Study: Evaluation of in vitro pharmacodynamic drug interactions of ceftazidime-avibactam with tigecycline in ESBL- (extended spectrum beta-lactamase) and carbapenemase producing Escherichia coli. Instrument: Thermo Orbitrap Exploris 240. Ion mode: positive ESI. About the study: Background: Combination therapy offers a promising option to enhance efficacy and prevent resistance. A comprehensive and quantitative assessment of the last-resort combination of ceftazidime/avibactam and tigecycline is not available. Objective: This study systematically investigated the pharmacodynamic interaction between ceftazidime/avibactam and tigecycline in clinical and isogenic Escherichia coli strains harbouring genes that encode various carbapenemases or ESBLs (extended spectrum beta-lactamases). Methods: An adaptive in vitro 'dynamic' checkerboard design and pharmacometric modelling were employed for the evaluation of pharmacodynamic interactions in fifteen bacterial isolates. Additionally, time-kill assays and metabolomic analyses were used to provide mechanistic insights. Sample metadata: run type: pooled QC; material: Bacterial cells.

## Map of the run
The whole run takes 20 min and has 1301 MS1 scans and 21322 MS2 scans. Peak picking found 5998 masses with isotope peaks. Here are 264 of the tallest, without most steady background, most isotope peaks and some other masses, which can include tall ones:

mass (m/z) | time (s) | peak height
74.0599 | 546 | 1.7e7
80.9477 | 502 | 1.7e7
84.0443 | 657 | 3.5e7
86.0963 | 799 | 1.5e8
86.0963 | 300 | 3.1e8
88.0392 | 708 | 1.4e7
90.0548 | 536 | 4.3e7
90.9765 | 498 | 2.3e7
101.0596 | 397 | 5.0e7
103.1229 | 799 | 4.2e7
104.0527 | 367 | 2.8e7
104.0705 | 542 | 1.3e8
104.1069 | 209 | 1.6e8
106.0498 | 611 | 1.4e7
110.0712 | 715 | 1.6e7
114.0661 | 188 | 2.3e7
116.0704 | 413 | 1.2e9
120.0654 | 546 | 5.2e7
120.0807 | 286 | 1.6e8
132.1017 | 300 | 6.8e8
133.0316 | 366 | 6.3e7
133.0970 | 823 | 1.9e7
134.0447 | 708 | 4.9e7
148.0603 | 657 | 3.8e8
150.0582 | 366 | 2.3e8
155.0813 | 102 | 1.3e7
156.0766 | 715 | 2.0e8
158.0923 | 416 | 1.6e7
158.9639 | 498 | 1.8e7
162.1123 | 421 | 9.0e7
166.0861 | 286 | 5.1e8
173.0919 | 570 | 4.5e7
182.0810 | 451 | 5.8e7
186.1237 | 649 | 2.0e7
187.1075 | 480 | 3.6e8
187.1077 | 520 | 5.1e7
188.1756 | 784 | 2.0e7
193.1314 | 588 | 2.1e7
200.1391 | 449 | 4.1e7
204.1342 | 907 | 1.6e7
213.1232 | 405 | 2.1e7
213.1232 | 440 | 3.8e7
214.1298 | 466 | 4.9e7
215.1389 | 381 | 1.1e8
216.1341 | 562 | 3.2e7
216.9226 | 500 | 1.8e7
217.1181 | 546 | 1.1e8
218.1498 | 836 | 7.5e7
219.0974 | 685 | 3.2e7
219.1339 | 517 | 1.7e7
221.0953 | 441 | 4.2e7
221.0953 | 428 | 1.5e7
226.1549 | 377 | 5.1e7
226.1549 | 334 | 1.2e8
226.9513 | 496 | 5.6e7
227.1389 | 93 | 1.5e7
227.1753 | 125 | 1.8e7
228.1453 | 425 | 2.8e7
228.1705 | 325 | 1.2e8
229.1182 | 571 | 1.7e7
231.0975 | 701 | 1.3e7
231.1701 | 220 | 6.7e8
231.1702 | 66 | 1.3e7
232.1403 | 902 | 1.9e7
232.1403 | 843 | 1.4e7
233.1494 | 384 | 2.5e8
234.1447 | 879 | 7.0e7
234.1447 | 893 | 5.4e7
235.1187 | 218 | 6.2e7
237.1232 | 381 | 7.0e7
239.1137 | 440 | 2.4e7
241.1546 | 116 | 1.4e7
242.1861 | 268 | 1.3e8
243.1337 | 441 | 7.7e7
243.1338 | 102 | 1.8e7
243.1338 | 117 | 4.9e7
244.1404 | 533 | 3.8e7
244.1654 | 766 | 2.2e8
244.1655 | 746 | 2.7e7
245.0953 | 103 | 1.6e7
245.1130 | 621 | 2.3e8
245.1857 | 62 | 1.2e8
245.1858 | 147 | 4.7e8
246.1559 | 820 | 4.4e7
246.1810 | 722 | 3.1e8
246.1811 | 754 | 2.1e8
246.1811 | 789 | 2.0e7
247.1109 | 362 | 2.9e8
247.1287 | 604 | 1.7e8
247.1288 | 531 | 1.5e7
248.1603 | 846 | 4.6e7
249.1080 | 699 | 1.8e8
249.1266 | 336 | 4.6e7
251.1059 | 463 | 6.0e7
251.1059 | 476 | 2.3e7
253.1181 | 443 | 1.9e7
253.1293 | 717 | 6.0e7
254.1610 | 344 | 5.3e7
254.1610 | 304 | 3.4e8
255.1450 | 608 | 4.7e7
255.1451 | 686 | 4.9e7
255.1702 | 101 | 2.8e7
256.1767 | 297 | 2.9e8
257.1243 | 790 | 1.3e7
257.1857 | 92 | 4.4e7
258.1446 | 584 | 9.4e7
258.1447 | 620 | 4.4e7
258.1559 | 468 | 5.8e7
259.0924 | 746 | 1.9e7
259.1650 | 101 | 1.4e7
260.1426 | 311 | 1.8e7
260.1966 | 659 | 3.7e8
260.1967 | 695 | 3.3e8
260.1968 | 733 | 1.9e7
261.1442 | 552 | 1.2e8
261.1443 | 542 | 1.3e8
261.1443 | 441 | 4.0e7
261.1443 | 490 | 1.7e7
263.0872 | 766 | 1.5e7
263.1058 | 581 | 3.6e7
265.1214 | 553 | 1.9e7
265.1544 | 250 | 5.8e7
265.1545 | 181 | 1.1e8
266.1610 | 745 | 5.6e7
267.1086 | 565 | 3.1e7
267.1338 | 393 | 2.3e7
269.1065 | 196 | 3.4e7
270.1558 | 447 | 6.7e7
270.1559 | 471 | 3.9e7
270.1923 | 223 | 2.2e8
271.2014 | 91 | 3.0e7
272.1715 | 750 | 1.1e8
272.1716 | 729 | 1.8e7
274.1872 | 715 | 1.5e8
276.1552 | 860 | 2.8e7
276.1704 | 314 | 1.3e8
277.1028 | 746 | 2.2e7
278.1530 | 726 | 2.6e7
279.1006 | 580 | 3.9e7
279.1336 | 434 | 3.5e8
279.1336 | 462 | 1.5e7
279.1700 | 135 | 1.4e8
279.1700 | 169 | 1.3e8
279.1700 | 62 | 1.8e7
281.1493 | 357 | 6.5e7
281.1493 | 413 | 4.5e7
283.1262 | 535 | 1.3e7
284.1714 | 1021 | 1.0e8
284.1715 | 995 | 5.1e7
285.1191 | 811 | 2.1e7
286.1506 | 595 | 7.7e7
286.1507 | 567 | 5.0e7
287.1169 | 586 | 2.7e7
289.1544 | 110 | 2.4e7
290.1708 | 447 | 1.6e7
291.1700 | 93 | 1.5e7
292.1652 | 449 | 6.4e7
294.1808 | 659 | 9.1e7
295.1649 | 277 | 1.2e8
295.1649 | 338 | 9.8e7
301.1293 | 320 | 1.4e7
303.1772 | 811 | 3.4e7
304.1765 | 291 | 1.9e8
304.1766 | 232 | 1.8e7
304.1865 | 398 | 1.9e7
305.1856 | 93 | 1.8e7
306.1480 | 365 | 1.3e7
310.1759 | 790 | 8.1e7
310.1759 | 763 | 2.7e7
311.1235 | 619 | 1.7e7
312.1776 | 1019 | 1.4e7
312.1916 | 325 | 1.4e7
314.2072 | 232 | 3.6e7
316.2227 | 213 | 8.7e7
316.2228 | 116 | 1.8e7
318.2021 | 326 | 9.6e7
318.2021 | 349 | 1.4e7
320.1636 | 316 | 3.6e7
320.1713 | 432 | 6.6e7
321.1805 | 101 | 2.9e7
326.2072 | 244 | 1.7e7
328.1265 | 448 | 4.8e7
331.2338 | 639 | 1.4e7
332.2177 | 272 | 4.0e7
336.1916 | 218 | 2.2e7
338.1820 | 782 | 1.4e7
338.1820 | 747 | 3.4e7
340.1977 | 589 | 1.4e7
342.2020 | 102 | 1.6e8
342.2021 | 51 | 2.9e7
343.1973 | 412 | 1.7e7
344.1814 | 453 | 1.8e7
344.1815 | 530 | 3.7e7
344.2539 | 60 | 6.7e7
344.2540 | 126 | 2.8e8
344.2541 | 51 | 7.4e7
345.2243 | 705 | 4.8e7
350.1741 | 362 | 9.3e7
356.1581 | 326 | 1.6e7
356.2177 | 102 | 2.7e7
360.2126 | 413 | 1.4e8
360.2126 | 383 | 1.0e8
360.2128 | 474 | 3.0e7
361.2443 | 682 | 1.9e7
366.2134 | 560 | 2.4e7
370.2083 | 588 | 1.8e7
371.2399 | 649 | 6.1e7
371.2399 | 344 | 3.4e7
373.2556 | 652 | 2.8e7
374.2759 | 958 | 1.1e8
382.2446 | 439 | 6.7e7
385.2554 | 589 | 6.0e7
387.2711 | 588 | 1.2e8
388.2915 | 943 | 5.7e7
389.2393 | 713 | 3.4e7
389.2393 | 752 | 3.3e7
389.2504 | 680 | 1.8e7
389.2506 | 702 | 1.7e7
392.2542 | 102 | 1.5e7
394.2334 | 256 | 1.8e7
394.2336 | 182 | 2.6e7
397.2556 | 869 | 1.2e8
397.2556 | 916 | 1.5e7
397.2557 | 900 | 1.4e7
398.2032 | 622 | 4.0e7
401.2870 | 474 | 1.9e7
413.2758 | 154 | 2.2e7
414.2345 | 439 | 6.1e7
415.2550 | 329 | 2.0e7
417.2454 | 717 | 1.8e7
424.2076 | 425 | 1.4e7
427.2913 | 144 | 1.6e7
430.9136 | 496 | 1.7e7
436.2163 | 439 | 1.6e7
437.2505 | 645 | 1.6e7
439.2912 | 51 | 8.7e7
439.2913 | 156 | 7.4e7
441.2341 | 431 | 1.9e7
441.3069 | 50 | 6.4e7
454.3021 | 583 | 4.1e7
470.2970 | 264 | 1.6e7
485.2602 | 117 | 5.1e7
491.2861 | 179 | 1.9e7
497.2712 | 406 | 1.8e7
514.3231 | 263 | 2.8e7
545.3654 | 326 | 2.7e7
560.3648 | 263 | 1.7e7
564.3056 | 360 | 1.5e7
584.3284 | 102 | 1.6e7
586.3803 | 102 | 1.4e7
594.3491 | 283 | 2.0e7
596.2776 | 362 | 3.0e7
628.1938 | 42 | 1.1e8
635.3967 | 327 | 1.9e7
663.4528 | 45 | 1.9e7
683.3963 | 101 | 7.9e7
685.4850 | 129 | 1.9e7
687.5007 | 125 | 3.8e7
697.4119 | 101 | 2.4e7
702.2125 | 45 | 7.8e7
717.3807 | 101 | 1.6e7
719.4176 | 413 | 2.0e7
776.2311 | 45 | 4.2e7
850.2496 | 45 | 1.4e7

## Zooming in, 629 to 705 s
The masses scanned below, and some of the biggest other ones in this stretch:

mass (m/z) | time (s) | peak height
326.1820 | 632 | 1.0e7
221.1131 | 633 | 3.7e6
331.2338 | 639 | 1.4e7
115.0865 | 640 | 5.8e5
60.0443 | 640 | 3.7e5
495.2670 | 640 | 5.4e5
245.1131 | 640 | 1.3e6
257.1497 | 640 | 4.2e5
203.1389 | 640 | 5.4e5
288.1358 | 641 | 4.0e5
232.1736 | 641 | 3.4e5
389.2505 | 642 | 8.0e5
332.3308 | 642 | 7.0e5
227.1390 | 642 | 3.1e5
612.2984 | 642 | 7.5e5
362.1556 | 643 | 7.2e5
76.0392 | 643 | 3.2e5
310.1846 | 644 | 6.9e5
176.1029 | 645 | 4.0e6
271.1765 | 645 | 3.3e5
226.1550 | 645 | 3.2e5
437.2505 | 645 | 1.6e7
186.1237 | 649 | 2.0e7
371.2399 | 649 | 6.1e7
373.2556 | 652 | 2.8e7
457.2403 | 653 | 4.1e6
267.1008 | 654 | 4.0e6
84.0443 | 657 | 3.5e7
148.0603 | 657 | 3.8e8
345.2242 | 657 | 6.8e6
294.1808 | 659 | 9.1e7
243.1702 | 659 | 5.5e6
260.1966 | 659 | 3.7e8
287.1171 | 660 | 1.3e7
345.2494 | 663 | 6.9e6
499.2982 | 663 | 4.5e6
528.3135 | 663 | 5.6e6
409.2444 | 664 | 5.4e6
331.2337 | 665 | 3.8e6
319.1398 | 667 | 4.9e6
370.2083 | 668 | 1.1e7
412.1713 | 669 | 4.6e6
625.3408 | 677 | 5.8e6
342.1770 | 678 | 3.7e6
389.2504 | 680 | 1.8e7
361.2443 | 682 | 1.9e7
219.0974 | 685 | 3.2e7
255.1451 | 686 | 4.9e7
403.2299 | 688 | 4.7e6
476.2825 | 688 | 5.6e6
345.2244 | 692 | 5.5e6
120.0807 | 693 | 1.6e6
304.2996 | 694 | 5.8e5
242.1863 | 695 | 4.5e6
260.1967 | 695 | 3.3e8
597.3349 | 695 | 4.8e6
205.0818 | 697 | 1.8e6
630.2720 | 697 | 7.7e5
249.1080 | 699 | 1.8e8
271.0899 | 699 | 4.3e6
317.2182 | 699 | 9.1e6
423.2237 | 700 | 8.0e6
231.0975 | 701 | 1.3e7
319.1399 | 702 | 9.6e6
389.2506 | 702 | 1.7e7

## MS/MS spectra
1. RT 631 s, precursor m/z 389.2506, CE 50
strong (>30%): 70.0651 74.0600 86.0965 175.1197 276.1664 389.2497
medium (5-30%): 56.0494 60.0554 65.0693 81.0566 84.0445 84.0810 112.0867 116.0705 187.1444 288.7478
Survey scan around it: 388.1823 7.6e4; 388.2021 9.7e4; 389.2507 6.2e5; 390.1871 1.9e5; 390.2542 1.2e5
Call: Likely formula C16H32N6O5 ([M+H]+, ion C16H33N6O5+). Class: Polypeptides.
Fragment ions:
56.0494 C3H6N+
70.0651 C4H8N+
74.0600 C3H8NO+
84.0445 C4H6NO+
84.0810 C5H10N+
86.0965 C5H12N+
112.0867 C5H10N3+
116.0705 C5H10NO2+
175.1197 C6H15N4O2+
187.1444 C9H19N2O2+
276.1664 C10H22N5O4+
389.2497 precursor

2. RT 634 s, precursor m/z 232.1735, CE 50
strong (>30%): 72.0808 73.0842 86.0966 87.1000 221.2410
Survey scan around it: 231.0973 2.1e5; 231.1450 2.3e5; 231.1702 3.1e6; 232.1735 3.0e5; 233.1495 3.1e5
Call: Ion formula C11H23N2O3+; adduct and structure open. What was isolated is the M+1 isotope of that ion.

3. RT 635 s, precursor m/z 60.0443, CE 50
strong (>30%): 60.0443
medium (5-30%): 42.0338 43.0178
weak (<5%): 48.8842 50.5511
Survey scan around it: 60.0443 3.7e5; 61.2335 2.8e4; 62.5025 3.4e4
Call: Ion formula C2H6NO+; adduct and structure open. May be an in-source fragment.
Fragment ions:
42.0338 C2H4N+
43.0178 C2H3O+
60.0443 precursor

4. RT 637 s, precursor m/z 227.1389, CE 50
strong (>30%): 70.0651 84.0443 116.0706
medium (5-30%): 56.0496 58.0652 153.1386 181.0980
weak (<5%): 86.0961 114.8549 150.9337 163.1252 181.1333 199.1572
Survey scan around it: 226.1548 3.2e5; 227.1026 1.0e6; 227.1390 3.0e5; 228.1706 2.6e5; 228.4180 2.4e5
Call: Likely formula C11H18N2O3 ([M+H]+, ion C11H19N2O3+). Class: Carboxylic acids and derivatives. The spectrum may be mixed.
Fragment ions:
56.0496 C3H6N+
58.0652 C3H8N+
70.0651 C4H8N+
84.0443 C4H6NO+
86.0961 C5H12N+
116.0706 C5H10NO2+
153.1386 C9H17N2+
181.0980 C9H13N2O2+
181.1333 C10H17N2O+

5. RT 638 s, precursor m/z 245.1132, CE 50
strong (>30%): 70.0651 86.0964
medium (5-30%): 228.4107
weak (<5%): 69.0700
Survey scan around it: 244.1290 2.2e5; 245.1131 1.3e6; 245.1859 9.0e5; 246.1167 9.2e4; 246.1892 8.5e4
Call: Best ion formula, uncertain: C10H17N2O5+. Class: Carboxylic acids and derivatives.
Fragment ions:
69.0700 C5H9+
70.0651 C4H8N+
86.0964 C5H12N+
Ranked candidates for C10H16N2O5 [M+H]+:
Prolylglutamic acid, O=C(O)CCC(NC(=O)C1CCCN1)C(=O)O 0.13
Glu-Pro, NC(CCC(=O)O)C(=O)N1CCCC1C(=O)O 0.03
not listed 0.84

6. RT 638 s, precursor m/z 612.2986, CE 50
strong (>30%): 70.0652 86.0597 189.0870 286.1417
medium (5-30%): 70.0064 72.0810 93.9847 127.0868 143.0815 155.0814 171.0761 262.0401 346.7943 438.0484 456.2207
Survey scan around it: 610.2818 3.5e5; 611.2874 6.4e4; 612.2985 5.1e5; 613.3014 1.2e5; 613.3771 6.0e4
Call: Best ion formula, uncertain: C26H42N7O10+.
Fragment ions:
70.0652 C4H8N+
72.0810 C4H10N+
86.0597 C4H8NO+
127.0868 C6H11N2O+
143.0815 C6H11N2O2+
155.0814 C7H11N2O2+
171.0761 C7H11N2O3+
189.0870 C7H13N2O4+
286.1417 C13H16N7O+
456.2207 C18H30N7O7+

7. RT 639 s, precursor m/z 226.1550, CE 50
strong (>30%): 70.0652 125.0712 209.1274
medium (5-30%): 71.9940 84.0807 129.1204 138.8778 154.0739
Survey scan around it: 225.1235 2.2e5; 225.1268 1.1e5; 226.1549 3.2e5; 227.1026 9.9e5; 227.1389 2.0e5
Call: Likely formula C11H19N3O2 ([M+H]+, ion C11H20N3O2+). Class: Carboxylic acids and derivatives.
Fragment ions:
70.0652 C4H8N+
84.0807 C5H10N+
125.0712 C6H9N2O+
154.0739 C7H10N2O2+•
209.1274 C11H17N2O2+

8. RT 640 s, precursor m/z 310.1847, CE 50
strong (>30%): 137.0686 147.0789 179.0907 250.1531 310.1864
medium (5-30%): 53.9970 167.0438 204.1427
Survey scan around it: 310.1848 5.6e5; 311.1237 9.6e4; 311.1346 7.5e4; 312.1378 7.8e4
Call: Likely formula C12H25N5O3 ([M+Na]+, ion C12H25N5NaO3+). Class: Carboxylic acids and derivatives. A better scan would help confirm this.
Fragment ions:
53.9970 C2NO+
137.0686 C5H10N2NaO+
179.0907 C6H12N4NaO+
250.1531 C11H21N3NaO2+
310.1864 precursor

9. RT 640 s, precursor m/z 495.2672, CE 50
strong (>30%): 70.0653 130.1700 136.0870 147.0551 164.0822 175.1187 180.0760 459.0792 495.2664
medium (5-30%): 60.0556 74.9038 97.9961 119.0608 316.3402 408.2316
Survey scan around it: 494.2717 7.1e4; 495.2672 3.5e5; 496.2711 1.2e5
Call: Low-mass fragments fit 136.0870 C7H10N3+, 70.0653 C4H8N+.

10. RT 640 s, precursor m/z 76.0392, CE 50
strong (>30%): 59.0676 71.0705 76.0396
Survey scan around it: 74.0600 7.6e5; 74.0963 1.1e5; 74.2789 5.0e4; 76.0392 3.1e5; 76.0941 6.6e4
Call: Best ion formula, uncertain: C2H6NO2+. A better scan would help confirm this. Some main peaks are unassigned, so the spectrum may be mixed.

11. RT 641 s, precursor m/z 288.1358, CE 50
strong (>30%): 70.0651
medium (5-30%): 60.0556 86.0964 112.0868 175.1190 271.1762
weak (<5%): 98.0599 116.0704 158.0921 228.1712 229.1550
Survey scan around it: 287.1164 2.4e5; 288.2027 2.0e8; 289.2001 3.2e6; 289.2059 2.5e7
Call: Low-mass fragments fit 112.0868 C5H10N3+, 86.0964 C5H12N+, 70.0651 C4H8N+. Tentative formulas, best first: C13H23NO4P+, score 0.09. The spectrum may be mixed.

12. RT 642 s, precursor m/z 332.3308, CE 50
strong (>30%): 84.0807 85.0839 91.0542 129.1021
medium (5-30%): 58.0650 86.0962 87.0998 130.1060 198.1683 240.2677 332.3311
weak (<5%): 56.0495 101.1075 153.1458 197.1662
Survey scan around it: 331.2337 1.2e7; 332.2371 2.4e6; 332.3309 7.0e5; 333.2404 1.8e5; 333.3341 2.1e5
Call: Likely Benzyl-dimethyl-tetradecylammonium, CCCCCCCCCCCCCC[N+](C)(C)Cc1ccccc1 or a close isomer (C23H42N, [M]+). Class: Benzene and substituted derivatives. The spectrum may be mixed.
Fragment ions:
56.0495 C3H6N+
58.0650 C3H8N+
84.0807 C5H10N+
86.0962 C5H12N+
91.0542 C7H7+
240.2677 C16H34N+
332.3311 precursor

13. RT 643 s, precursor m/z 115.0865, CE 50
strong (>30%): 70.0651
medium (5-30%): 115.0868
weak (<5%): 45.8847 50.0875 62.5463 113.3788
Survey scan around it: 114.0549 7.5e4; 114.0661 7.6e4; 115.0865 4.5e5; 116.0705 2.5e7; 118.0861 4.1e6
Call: Likely formula C5H10N2O ([M+H]+, ion C5H11N2O+). A better scan would help confirm this.
Fragment ions:
70.0651 C4H8N+
115.0868 precursor
Ranked candidates:
3-aminopiperidin-2-one, NC1CCCNC1=O as [M+H]+ 0.21
Ornithine, NCCCC(N)C(=O)O as [M+H-H2O]+ 0.16
prolinamide, NC(=O)C1CCCN1 as [M+H]+ 0.10
not listed 0.53

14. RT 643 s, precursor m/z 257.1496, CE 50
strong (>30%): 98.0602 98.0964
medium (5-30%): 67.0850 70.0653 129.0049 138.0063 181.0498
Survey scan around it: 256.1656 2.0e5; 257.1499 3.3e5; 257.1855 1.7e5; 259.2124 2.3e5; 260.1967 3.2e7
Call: Likely formula C12H20N2O4 ([M+H]+, ion C12H21N2O4+). Class: Carboxylic acids and derivatives.
Fragment ions:
70.0653 C4H8N+
98.0602 C5H8NO+
98.0964 C6H12N+
Ranked candidates for C12H20N2O4 [M+H]+:
CCC(C)C(NC(=O)CN1CCCC1=O)C(=O)O 0.10
CC(C)CC(NC(=O)C1CCCN1C=O)C(=O)O (in silico) 0.06
CCC(C)C(NC(=O)C1CCCN1C=O)C(=O)O (in silico) 0.05
CC(C)CC(NC(=O)CN1CCCC1=O)C(=O)O 0.03
not listed 0.76

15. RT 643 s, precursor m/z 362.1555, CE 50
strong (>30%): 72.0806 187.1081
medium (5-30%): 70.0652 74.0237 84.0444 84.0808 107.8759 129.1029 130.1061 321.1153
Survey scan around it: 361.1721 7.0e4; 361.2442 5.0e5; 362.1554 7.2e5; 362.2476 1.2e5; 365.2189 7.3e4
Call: Likely formula C14H23N3O8 ([M+H]+, ion C14H24N3O8+).
Fragment ions:
70.0652 C4H8N+
72.0806 C4H10N+
74.0237 C2H4NO2+
84.0444 C4H6NO+
84.0808 C5H10N+
129.1029 C6H13N2O+
187.1081 C8H15N2O3+
Ranked candidates for C14H23N3O8 [M+H]+:
Val-Asp-Glu, CC(C)C(N)C(=O)NC(CC(=O)O)C(=O)NC(CCC(=O)O)C(=O)O 0.16
Asp-Val-Glu, CC(C)C(NC(=O)C(N)CC(=O)O)C(=O)NC(CCC(=O)O)C(=O)O 0.09
Val-Glu-Asp, CC(C)C(N)C(=O)NC(CCC(=O)O)C(=O)NC(CC(=O)O)C(=O)O 0.05
CC(C)C(NC(=O)CC(N)C(=O)O)C(=O)NC(CCC(=O)O)C(=O)O (in silico) 0.03
not listed 0.67

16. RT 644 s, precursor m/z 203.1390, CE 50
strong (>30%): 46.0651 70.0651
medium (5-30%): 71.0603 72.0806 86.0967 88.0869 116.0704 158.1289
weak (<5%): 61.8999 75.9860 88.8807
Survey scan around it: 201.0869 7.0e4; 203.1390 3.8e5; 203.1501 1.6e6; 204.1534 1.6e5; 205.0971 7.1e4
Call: Likely formula C9H18N2O3 ([M+H]+, ion C9H19N2O3+). Class: Carboxylic acids and derivatives. The spectrum may be mixed.
Fragment ions:
46.0651 C2H8N+
70.0651 C4H8N+
71.0603 C3H7N2+
72.0806 C4H10N+
86.0967 C5H12N+
116.0704 C5H10NO2+

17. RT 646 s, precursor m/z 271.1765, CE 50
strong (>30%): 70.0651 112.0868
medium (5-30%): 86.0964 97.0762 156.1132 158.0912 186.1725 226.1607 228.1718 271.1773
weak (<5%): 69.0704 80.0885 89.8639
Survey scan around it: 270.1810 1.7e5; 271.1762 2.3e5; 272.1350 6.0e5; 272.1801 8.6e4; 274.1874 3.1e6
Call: Losses from the precursor: HNCO to 228.1718. Low-mass fragments fit 156.1132 C7H14N3O+, 112.0868 C5H10N3+, 97.0762 C5H9N2+, 86.0964 C5H12N+, 70.0651 C4H8N+.

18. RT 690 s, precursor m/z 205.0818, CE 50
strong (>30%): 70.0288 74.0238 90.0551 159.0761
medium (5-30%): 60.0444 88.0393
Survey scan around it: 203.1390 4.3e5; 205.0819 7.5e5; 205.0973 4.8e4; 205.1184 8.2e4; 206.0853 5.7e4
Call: Likely formula C7H12N2O5 ([M+H]+, ion C7H13N2O5+).
Fragment ions:
60.0444 C2H6NO+
70.0288 C3H4NO+
74.0238 C2H4NO2+
88.0393 C3H6NO2+
90.0551 C3H8NO2+
159.0761 C6H11N2O3+
Ranked candidates for C7H12N2O5 [M+H]+:
beta-aspartyl-alanine, CC(NC(=O)CC(N)C(=O)O)C(=O)O 0.38
aspartylalanine, CC(NC(=O)C(N)CC(=O)O)C(=O)O 0.14
Ala-asp, CC(N)C(=O)NC(CC(=O)O)C(=O)O 0.03
not listed 0.45

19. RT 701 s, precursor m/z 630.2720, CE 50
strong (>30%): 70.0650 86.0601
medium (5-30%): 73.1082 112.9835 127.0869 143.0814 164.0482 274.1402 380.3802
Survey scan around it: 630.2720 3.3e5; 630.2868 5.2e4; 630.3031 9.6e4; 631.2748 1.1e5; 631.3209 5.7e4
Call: Likely formula C25H39N7O12 ([M+H]+, ion C25H40N7O12+).
Fragment ions:
70.0650 C4H8N+
86.0601 C4H8NO+
127.0869 C6H11N2O+
143.0814 C6H11N2O2+

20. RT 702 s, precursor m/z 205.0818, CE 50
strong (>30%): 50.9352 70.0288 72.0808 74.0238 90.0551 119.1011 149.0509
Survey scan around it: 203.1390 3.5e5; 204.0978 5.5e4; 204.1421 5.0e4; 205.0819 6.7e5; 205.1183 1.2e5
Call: Likely formula C7H12N2O5 ([M+H]+, ion C7H13N2O5+).
Fragment ions:
70.0288 C3H4NO+
72.0808 C4H10N+
74.0238 C2H4NO2+
90.0551 C3H8NO2+

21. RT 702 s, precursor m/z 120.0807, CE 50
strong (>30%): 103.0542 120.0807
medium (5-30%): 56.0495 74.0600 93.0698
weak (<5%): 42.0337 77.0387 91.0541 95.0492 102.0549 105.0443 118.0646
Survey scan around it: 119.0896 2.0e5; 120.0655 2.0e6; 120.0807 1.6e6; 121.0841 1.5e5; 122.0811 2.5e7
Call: Ion formula C8H10N+; adduct and structure open. May be an in-source fragment.
Fragment ions:
56.0495 C3H6N+
77.0387 C6H5+
91.0541 C7H7+
93.0698 C7H9+
103.0542 C8H7+
120.0807 precursor

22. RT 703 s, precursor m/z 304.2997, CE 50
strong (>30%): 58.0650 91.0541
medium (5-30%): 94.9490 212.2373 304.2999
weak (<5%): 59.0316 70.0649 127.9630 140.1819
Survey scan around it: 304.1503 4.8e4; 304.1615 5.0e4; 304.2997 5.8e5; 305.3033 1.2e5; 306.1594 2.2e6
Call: Ion formula C21H38N+; adduct and structure open.
Fragment ions:
58.0650 C3H8N+
70.0649 C4H8N+
91.0541 C7H7+
212.2373 C14H30N+
304.2999 precursor

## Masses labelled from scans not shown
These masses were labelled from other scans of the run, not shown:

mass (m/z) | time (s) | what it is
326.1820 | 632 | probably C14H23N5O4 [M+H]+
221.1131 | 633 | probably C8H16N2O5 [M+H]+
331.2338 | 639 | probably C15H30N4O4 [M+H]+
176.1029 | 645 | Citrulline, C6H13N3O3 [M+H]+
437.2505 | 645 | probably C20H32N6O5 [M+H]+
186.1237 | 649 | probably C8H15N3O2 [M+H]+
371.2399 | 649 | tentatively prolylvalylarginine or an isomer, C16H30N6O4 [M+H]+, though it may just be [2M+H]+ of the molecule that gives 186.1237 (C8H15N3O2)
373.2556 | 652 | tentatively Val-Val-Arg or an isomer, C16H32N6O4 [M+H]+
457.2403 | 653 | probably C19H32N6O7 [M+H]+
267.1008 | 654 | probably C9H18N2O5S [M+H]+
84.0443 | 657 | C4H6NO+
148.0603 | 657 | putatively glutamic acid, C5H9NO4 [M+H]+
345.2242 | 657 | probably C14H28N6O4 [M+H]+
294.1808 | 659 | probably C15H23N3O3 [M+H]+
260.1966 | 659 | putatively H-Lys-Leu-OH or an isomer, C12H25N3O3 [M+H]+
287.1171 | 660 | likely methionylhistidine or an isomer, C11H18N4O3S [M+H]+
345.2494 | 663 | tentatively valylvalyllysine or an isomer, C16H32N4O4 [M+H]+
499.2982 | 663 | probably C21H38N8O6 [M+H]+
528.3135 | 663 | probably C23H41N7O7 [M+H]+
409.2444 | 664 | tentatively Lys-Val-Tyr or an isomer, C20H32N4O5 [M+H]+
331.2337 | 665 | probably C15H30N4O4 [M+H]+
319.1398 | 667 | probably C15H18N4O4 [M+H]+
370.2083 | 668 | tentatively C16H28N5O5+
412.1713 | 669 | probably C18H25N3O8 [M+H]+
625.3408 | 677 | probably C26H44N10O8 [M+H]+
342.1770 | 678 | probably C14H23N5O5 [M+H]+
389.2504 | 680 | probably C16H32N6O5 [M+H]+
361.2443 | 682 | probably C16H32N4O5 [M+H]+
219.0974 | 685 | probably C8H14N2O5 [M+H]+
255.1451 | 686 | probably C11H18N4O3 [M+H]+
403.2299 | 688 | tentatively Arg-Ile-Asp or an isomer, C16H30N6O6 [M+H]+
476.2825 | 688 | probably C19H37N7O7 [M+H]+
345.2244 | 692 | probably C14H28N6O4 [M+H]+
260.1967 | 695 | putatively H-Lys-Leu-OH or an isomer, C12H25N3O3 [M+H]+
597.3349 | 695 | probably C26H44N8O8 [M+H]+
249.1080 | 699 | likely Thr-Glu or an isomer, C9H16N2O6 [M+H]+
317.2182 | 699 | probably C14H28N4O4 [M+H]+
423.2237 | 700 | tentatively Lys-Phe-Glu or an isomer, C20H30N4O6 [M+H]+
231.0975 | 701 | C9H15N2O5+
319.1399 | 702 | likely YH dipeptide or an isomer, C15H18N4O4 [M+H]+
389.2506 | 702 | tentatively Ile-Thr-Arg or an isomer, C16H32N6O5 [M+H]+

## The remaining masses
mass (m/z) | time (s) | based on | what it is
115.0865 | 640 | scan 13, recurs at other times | probably C5H10N2O [M+H]+ (perhaps background, or a peak's tail)
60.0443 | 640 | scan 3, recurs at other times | C2H6NO+ (perhaps background, or a peak's tail)
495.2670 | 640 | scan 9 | no label
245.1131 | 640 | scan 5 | tentatively C10H17N2O5+
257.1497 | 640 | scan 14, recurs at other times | probably C12H20N2O4 [M+H]+ (perhaps background, or a peak's tail)
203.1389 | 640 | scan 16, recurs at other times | probably C9H18N2O3 [M+H]+ (the spectrum may be mixed) (perhaps background, or a peak's tail)
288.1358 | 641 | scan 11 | no label
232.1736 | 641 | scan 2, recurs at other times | perhaps an isotope peak of C11H23N2O3+ (perhaps background, or a peak's tail)
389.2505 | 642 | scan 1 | probably C16H32N6O5 [M+H]+
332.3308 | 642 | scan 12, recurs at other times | likely Benzyl-dimethyl-tetradecylammonium or an isomer, C23H42N [M]+ (the spectrum may be mixed), usually a lab contaminant (perhaps background, or a peak's tail)
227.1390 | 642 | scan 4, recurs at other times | probably C11H18N2O3 [M+H]+ (the spectrum may be mixed) (perhaps background, or a peak's tail)
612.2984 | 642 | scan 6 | tentatively C26H42N7O10+
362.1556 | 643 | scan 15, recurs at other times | probably C14H23N3O8 [M+H]+ (perhaps background, or a peak's tail)
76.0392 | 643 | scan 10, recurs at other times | tentatively C2H6NO2+ (the spectrum may be mixed) (perhaps background, or a peak's tail)
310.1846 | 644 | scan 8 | probably C12H25N5O3 [M+Na]+
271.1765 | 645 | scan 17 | no label
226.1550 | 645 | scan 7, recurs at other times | probably C11H19N3O2 [M+H]+ (perhaps background, or a peak's tail)
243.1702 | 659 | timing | probably [M+H-NH3]+ of the molecule that gives 260.1966 (putatively H-Lys-Leu-OH or an isomer)
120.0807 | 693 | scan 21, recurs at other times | C8H10N+ (perhaps background, or a peak's tail)
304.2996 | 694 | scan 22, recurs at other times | C21H38N+ (perhaps background, or a peak's tail)
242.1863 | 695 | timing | probably [M+H-H2O]+ of the molecule that gives 260.1967 (putatively H-Lys-Leu-OH or an isomer)
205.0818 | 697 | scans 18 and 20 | probably C7H12N2O5 [M+H]+
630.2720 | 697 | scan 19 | probably C25H39N7O12 [M+H]+
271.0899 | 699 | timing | probably [M+Na]+ of the molecule that gives 249.1080 (likely Thr-Glu or an isomer)

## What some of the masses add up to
- At 659 s, 2 masses probably come from one molecule, putatively H-Lys-Leu-OH or an isomer (C12H25N3O3): 260.1966 [M+H]+ and 243.1702 [M+H-NH3]+.
- At 695 s, 2 masses probably come from one molecule, putatively H-Lys-Leu-OH or an isomer (C12H25N3O3): 260.1967 [M+H]+ and 242.1863 [M+H-H2O]+.
- At 699 s, 2 masses probably come from one molecule, likely Thr-Glu or an isomer (C9H16N2O6): 249.1080 [M+H]+ and 271.0899 [M+Na]+.